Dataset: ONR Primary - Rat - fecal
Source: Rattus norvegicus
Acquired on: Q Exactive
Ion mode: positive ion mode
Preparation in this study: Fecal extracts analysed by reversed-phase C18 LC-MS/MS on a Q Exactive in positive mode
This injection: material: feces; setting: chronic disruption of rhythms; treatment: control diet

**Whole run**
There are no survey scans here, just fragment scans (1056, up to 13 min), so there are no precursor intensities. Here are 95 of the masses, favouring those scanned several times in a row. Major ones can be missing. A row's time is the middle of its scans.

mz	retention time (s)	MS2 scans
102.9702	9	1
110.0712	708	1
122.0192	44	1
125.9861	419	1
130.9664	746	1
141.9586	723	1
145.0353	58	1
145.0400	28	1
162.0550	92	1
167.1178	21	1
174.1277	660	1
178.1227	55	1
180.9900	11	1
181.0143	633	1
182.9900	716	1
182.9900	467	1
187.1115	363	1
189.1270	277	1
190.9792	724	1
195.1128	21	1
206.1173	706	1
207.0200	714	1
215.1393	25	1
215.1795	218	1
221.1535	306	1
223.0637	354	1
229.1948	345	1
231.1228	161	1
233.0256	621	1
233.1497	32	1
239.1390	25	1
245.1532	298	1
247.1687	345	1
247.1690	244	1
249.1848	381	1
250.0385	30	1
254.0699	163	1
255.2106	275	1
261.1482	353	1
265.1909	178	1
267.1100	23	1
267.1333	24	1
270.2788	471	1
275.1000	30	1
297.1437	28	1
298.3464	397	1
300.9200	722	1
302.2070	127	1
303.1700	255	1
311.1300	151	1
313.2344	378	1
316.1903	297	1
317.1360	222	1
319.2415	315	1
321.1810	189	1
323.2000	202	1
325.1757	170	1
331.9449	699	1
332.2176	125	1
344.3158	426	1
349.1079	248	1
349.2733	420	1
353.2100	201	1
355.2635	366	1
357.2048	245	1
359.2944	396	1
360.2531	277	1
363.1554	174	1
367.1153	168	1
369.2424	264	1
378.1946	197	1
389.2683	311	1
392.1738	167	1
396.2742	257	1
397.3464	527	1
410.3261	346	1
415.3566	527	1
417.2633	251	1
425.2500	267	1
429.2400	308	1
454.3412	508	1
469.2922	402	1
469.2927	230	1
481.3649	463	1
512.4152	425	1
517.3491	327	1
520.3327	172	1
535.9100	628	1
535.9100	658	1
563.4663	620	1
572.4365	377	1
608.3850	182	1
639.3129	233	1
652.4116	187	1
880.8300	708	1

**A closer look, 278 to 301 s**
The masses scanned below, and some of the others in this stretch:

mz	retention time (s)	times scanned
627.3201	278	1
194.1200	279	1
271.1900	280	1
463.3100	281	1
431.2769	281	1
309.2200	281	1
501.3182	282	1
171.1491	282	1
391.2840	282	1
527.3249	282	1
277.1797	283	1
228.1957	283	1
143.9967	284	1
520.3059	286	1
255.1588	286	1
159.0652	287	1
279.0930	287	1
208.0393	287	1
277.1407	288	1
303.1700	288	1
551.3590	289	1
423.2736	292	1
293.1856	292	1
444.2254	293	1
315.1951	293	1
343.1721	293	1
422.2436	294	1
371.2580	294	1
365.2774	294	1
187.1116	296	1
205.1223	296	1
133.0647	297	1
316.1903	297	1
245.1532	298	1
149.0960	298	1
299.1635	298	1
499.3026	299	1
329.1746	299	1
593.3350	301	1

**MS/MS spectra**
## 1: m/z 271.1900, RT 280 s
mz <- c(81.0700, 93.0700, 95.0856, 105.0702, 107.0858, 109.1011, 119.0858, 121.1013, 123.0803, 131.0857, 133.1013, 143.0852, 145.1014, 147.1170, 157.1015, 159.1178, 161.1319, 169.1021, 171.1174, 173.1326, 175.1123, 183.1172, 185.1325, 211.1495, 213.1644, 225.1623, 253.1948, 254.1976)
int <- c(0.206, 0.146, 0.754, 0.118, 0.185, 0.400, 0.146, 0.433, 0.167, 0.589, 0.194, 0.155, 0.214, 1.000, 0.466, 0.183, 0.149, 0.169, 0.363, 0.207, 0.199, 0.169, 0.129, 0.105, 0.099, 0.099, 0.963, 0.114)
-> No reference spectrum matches. No formula scored well. Fragments with one fitting formula: 123.0803 C8H11O+, 121.1013 C9H13+, 109.1011 C8H13+, 107.0858 C8H11+, 95.0856 C7H11+, 93.0700 C7H9+, 81.0700 C6H9+.

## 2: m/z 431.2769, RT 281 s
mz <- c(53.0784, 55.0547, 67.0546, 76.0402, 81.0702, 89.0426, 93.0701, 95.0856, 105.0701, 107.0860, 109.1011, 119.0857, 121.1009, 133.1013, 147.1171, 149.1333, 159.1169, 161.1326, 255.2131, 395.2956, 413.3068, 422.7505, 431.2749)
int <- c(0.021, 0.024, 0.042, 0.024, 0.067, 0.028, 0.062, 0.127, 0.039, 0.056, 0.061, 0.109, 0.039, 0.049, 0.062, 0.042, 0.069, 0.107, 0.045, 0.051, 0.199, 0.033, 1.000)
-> Likely formula C24H40O5 ([M+Na]+, ion C24H40NaO5+). Class: Steroids and steroid derivatives. A better scan would help confirm this.
Assigned peaks:
- 55.0547 C4H7+
- 67.0546 C5H7+
- 81.0702 C6H9+
- 93.0701 C7H9+
- 95.0856 C7H11+
- 105.0701 C8H9+
- 107.0860 C8H11+
- 109.1011 C8H13+
- 119.0857 C9H11+
- 121.1009 C9H13+
- 133.1013 C10H13+
- 147.1171 C11H15+
- 149.1333 C11H17+
- 159.1169 C12H15+
- 161.1326 C12H17+
- 431.2749 precursor
Ranked candidates for C24H40O5 [M+Na]+:
- cholic acid, CC(CCC(=O)O)C1CCC2C3C(O)CC4CC(O)CCC4(C)C3CC(O)C12C: 0.18
- CC(C(=O)OCCO)C1CCC2C3C(O)CC4CC(O)CCC4(C)C3CCC12C: 0.04
- 3alpha,11beta,12beta-Trihydroxy-5beta-cholan-24-oic Acid, CC(CCC(=O)O)C1CCC2C3CCC4CC(O)CCC4(C)C3C(O)C(O)C12C: 0.03
- 6a,12a-Dihydroxylithocholic acid, CC(CCC(=O)O)C1CCC2C3CC(O)C4CC(O)CCC4(C)C3CC(O)C12C: 0.03
- 1,3,12-Trihydroxycholan-24-oic acid, CC(CCC(=O)O)C1CCC2C3CCC4CC(O)CC(O)C4(C)C3CC(O)C12C: 0.03
- something else: 0.69

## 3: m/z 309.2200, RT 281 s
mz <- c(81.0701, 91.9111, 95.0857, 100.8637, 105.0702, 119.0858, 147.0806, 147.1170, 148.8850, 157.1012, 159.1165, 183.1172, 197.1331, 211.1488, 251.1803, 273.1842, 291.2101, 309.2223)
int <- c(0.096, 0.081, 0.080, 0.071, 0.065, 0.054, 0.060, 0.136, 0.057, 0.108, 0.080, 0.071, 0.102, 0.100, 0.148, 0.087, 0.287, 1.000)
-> Best ion formula, uncertain: C22H29O+. May be an in-source fragment.
Assigned peaks:
- 81.0701 C6H9+
- 95.0857 C7H11+
- 105.0702 C8H9+
- 119.0858 C9H11+
- 147.0806 C10H11O+
- 147.1170 C11H15+
- 157.1012 C12H13+
- 159.1165 C12H15+
- 183.1172 C14H15+
- 197.1331 C15H17+
- 211.1488 C16H19+ (C6H10O lost)
- 251.1803 C19H23+ (C3H6O lost)
- 291.2101 C22H27+ (H2O lost)
- 309.2223 precursor

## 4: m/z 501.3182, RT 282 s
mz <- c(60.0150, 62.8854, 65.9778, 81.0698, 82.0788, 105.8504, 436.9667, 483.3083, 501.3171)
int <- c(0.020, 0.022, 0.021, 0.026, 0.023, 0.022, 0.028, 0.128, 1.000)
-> Best ion formula, uncertain: C28H46NaO6+.
Assigned peaks:
- 81.0698 C6H9+
- 483.3083 C28H44NaO5+ (H2O lost)
- 501.3171 precursor

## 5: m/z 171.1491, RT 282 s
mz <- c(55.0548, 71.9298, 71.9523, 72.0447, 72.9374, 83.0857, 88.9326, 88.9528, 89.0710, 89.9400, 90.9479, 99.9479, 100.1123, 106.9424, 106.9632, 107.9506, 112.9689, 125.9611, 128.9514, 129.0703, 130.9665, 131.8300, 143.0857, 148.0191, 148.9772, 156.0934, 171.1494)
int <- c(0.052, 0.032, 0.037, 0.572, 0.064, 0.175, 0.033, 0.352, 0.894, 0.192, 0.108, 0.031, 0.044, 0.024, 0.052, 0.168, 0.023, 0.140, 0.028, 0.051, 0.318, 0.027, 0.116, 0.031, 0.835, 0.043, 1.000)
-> The ion is C9H19N2O+.

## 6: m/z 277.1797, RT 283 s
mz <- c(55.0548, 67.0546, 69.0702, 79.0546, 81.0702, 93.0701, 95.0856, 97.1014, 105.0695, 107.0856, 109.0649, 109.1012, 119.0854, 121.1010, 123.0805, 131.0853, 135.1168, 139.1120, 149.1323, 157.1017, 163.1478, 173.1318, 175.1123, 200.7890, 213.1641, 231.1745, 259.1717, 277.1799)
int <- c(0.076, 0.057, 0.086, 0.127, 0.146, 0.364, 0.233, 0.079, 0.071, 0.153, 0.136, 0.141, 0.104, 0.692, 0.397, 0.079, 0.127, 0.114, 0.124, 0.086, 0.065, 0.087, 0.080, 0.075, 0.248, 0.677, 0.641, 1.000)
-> The ion is C17H25O3+.
Assigned peaks:
- 55.0548 C4H7+
- 67.0546 C5H7+
- 69.0702 C5H9+
- 79.0546 C6H7+
- 81.0702 C6H9+
- 93.0701 C7H9+
- 95.0856 C7H11+
- 97.1014 C7H13+
- 105.0695 C8H9+
- 107.0856 C8H11+
- 109.0649 C7H9O+
- 109.1012 C8H13+
- 119.0854 C9H11+
- 121.1010 C9H13+
- 123.0805 C8H11O+
- 131.0853 C10H11+
- 135.1168 C10H15+
- 139.1120 C9H15O+
- 149.1323 C11H17+
- 157.1017 C12H13+
- 163.1478 C12H19+
- 173.1318 C13H17+
- 175.1123 C12H15O+
- 213.1641 C16H21+ (CH2O2 + H2O lost)
- 231.1745 C16H23O+ (CH2O2 lost)
- 277.1799 precursor
Ranked candidates for C17H24O3 [M+H]+:
- 13-Keto-8(14)-Podocarpen-18-oic acid, CC1(C(=O)O)CCCC2(C)C3CCC(=O)C=C3CCC12: 0.10
- something else: 0.90

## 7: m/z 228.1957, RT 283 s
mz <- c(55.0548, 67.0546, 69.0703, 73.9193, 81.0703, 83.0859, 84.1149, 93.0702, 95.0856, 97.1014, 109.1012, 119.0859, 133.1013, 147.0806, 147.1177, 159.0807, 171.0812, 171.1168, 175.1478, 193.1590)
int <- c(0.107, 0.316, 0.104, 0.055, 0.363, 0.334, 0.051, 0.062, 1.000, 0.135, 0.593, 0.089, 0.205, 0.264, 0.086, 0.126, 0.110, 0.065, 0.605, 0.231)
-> The ion is C13H26NO2+.
Assigned peaks:
- 55.0548 C4H7+
- 67.0546 C5H7+
- 69.0703 C5H9+
- 81.0703 C6H9+
- 83.0859 C6H11+
- 93.0702 C7H9+
- 95.0856 C7H11+
- 97.1014 C7H13+
- 109.1012 C8H13+
- 119.0859 C9H11+
- 133.1013 C10H13+
- 147.1177 C11H15+
- 175.1478 C13H19+ (2 H2O + NH3 lost)
- 193.1590 C13H21O+ (H2O + NH3 lost)

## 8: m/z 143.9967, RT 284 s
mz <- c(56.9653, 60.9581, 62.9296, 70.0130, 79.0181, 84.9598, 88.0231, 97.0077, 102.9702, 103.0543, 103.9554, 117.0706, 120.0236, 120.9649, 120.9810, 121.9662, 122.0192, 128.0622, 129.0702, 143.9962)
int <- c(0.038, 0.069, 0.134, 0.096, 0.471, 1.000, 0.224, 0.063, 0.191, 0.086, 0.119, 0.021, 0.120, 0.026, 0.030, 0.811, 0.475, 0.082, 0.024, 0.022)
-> Likely inorganic or metal-containing ion. A better scan would help confirm this.

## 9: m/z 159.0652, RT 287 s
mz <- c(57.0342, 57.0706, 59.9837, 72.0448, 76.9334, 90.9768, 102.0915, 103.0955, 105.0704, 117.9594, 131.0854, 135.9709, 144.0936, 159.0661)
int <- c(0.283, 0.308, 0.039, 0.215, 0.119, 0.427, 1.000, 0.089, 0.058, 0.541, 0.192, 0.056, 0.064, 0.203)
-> Best ion formula, uncertain: C7H11O4+. The call may need more than this one scan.

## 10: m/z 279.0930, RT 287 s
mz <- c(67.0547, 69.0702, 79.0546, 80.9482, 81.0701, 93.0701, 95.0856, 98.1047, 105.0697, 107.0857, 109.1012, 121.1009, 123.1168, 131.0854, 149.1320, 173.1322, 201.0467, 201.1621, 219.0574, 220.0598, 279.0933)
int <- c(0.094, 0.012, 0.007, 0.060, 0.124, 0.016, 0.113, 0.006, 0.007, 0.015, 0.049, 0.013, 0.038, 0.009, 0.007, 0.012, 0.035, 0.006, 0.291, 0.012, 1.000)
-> The ion is C18H16OP+.

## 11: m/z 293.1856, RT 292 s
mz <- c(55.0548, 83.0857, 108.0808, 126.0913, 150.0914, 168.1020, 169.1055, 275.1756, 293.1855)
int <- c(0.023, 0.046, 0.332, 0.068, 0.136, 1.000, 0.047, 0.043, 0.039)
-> The ion is C16H25N2O3+.
Assigned peaks:
- 83.0857 C6H11+
- 108.0808 C7H10N+
- 126.0913 C7H12NO+
- 150.0914 C9H12NO+
- 168.1020 C9H14NO2+
- 275.1756 C16H23N2O2+ (H2O lost)
- 293.1855 precursor

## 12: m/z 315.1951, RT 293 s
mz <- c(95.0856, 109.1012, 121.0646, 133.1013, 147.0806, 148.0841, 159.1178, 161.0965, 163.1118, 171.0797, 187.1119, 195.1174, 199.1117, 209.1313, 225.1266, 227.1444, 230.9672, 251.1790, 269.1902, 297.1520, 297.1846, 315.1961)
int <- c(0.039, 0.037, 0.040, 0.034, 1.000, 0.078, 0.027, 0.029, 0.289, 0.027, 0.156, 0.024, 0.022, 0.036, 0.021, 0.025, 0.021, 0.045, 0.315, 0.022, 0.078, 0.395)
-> The ion is C20H27O3+.
Assigned peaks:
- 121.0646 C8H9O+
- 147.0806 C10H11O+
- 163.1118 C11H15O+
- 187.1119 C13H15O+
- 251.1790 C19H23+ (CH2O2 + H2O lost)
- 269.1902 C19H25O+ (CH2O2 lost)
- 297.1846 C20H25O2+ (H2O lost)
- 315.1961 precursor

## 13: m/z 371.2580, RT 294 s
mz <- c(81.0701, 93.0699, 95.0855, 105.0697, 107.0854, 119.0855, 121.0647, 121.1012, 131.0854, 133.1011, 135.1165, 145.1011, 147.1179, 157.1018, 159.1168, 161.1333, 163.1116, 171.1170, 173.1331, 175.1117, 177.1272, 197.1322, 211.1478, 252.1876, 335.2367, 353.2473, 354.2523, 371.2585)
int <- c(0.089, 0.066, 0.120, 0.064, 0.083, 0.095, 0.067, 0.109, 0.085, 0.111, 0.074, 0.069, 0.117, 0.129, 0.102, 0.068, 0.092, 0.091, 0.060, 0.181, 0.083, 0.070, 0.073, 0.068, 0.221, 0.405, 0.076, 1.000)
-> The ion is C24H35O3+. Class: Steroids and steroid derivatives.
Assigned peaks:
- 81.0701 C6H9+
- 93.0699 C7H9+
- 95.0855 C7H11+
- 105.0697 C8H9+
- 107.0854 C8H11+
- 119.0855 C9H11+
- 121.0647 C8H9O+
- 121.1012 C9H13+
- 131.0854 C10H11+
- 133.1011 C10H13+
- 135.1165 C10H15+
- 145.1011 C11H13+
- 147.1179 C11H15+
- 157.1018 C12H13+
- 159.1168 C12H15+
- 161.1333 C12H17+
- 163.1116 C11H15O+
- 171.1170 C13H15+
- 173.1331 C13H17+
- 175.1117 C12H15O+
- 177.1272 C12H17O+
- 197.1322 C15H17+
- 211.1478 C16H19+
- 252.1876 C19H24+•
- 335.2367 C24H31O+ (2 H2O lost)
- 353.2473 C24H33O2+ (H2O lost)
- 371.2585 precursor

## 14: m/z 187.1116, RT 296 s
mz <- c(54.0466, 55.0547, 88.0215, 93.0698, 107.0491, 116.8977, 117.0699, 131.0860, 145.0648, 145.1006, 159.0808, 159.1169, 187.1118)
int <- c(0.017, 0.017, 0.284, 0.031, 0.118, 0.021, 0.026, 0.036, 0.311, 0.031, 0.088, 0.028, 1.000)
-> The ion is C13H15O+.
Assigned peaks:
- 55.0547 C4H7+
- 93.0698 C7H9+ (C6H6O lost)
- 107.0491 C7H7O+ (C6H8 lost)
- 117.0699 C9H9+ (C4H6O lost)
- 131.0860 C10H11+ (C3H4O lost)
- 145.0648 C10H9O+ (C3H6 lost)
- 145.1006 C11H13+ (C2H2O lost)
- 159.0808 C11H11O+ (C2H4 lost)
- 159.1169 C12H15+ (CO lost)
- 187.1118 precursor

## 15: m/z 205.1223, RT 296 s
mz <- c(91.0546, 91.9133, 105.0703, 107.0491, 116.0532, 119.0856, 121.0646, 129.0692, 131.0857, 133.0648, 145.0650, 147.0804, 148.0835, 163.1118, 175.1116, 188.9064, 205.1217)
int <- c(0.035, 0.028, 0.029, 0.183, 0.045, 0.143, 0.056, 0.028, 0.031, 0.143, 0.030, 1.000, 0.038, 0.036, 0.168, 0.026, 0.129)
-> The ion is C13H17O2+.
Assigned peaks:
- 107.0491 C7H7O+ (C6H10O lost)
- 119.0856 C9H11+ (C4H6O2 lost)
- 121.0646 C8H9O+ (C5H8O lost)
- 133.0648 C9H9O+ (C4H8O lost)
- 147.0804 C10H11O+ (C3H6O lost)
- 175.1116 C12H15O+ (CH2O lost)
- 205.1217 precursor

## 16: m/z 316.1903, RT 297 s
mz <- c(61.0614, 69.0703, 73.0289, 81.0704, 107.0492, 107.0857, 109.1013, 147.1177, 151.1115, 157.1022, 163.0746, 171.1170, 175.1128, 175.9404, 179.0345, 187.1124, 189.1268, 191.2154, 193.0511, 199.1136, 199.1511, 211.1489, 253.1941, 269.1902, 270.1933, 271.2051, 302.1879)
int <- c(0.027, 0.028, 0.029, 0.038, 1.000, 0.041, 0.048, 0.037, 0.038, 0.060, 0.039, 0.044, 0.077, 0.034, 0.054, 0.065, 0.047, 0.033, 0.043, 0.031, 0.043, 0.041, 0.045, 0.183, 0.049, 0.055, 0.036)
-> The ion is C19H26NO3+.
Assigned peaks:
- 107.0492 C7H7O+
- 107.0857 C8H11+
- 109.1013 C8H13+
- 157.1022 C12H13+
- 171.1170 C13H15+
- 175.1128 C12H15O+
- 187.1124 C13H15O+
- 189.1268 C13H17O+
- 211.1489 C16H19+

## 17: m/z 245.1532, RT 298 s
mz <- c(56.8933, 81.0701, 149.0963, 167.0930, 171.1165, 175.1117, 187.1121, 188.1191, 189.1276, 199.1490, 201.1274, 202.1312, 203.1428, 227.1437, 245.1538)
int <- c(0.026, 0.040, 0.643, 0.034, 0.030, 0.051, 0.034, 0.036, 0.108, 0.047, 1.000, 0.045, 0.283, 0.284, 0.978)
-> The ion is C16H21O2+. Class: Benzopyrans.
Assigned peaks:
- 149.0963 C10H13O+ (C6H8O lost)
- 175.1117 C12H15O+ (C4H6O lost)
- 189.1276 C13H17O+ (C3H4O lost)
- 199.1490 C15H19+ (CH2O2 lost)
- 201.1274 C14H17O+ (C2H4O lost)
- 203.1428 C14H19O+ (C2H2O lost)
- 227.1437 C16H19O+ (H2O lost)
- 245.1538 precursor

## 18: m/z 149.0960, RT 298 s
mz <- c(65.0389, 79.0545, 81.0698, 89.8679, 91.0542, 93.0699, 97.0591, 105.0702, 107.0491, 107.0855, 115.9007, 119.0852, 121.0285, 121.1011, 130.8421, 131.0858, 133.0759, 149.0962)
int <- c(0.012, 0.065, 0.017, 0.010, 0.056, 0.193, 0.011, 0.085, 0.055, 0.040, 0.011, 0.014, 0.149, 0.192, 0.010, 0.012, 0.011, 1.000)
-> The ion is C10H13O+.
Assigned peaks:
- 65.0389 C5H5+ (C5H8O lost)
- 79.0545 C6H7+ (C4H6O lost)
- 81.0698 C6H9+ (C4H4O lost)
- 91.0542 C7H7+ (C3H6O lost)
- 93.0699 C7H9+ (C3H4O lost)
- 105.0702 C8H9+ (C2H4O lost)
- 107.0491 C7H7O+ (C3H6 lost)
- 107.0855 C8H11+ (C2H2O lost)
- 119.0852 C9H11+ (CH2O lost)
- 121.1011 C9H13+ (CO lost)
- 131.0858 C10H11+ (H2O lost)
- 149.0962 precursor
Ranked candidates for C10H12O [M+H]+:
- Mesitaldehyde, Cc1cc(C)c(C=O)c(C)c1: 0.09
- Cuminaldehyde, CC(C)c1ccc(C=O)cc1: 0.03
- 2,4,5-trimethylbenzaldehyde, Cc1cc(C)c(C=O)cc1C: 0.03
- something else: 0.85

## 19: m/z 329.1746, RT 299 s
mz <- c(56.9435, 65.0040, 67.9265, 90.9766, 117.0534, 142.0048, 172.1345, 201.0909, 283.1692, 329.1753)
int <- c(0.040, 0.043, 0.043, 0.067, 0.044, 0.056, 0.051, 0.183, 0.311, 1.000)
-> The ion is C20H25O4+.
Assigned peaks:
- 201.0909 C13H13O2+
- 283.1692 C19H23O2+ (CH2O2 lost)
- 329.1753 precursor
Ranked candidates for C20H24O4 [M+H]+:
- CC1OC(=O)c2cc3c(cc21)CCC1C(C)(C(=O)O)CCCC31C: 0.11
- something else: 0.89

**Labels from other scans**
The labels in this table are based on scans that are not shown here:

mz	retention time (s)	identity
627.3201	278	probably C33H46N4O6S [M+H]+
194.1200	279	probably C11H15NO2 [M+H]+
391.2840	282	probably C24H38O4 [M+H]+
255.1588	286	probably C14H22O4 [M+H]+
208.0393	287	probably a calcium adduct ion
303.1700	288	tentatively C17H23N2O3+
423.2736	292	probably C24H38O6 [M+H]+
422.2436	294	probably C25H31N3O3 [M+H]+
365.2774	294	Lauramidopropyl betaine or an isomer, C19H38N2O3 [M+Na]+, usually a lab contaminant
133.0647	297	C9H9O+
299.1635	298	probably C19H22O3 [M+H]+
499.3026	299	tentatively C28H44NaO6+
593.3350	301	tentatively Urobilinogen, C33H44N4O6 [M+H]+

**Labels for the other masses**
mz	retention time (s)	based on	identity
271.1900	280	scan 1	unknown
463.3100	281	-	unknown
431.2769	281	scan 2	probably C24H40O5 [M+Na]+
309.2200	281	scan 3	tentatively C22H29O+
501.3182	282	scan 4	tentatively C28H46NaO6+
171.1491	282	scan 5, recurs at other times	probably C9H19N2O+ (perhaps background, or a peak's tail)
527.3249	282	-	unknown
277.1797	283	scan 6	C17H25O3+
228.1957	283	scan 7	C13H26NO2+
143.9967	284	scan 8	probably an inorganic or metal-containing ion
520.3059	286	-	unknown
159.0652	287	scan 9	tentatively C7H11O4+
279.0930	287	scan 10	probably C18H16OP+
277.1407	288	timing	probably [M+Na]+ of the molecule that gives 255.1588 (C14H22O4)
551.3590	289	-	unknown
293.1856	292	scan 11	C16H25N2O3+
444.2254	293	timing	probably [M+Na]+ of the molecule that gives 422.2436 (C25H31N3O3)
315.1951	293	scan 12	C20H27O3+
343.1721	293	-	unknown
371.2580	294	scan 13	C24H35O3+
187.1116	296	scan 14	C13H15O+
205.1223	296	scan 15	C13H17O2+
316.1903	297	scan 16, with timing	probably [M+NH4]+ of the molecule that gives 299.1635 (C19H22O3)
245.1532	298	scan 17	C16H21O2+
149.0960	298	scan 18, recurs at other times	C10H13O+ (perhaps background, or a peak's tail)
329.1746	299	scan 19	C20H25O4+

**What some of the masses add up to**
- At 286 s, 2 masses probably come from one molecule, C14H22O4: 255.1588 [M+H]+ and 277.1407 [M+Na]+.
- At 294 s, 2 masses probably come from one molecule, C25H31N3O3: 422.2436 [M+H]+ and 444.2254 [M+Na]+.
- At 298 s, 2 masses probably come from one molecule, C19H22O3: 299.1635 [M+H]+ and 316.1903 [M+NH4]+.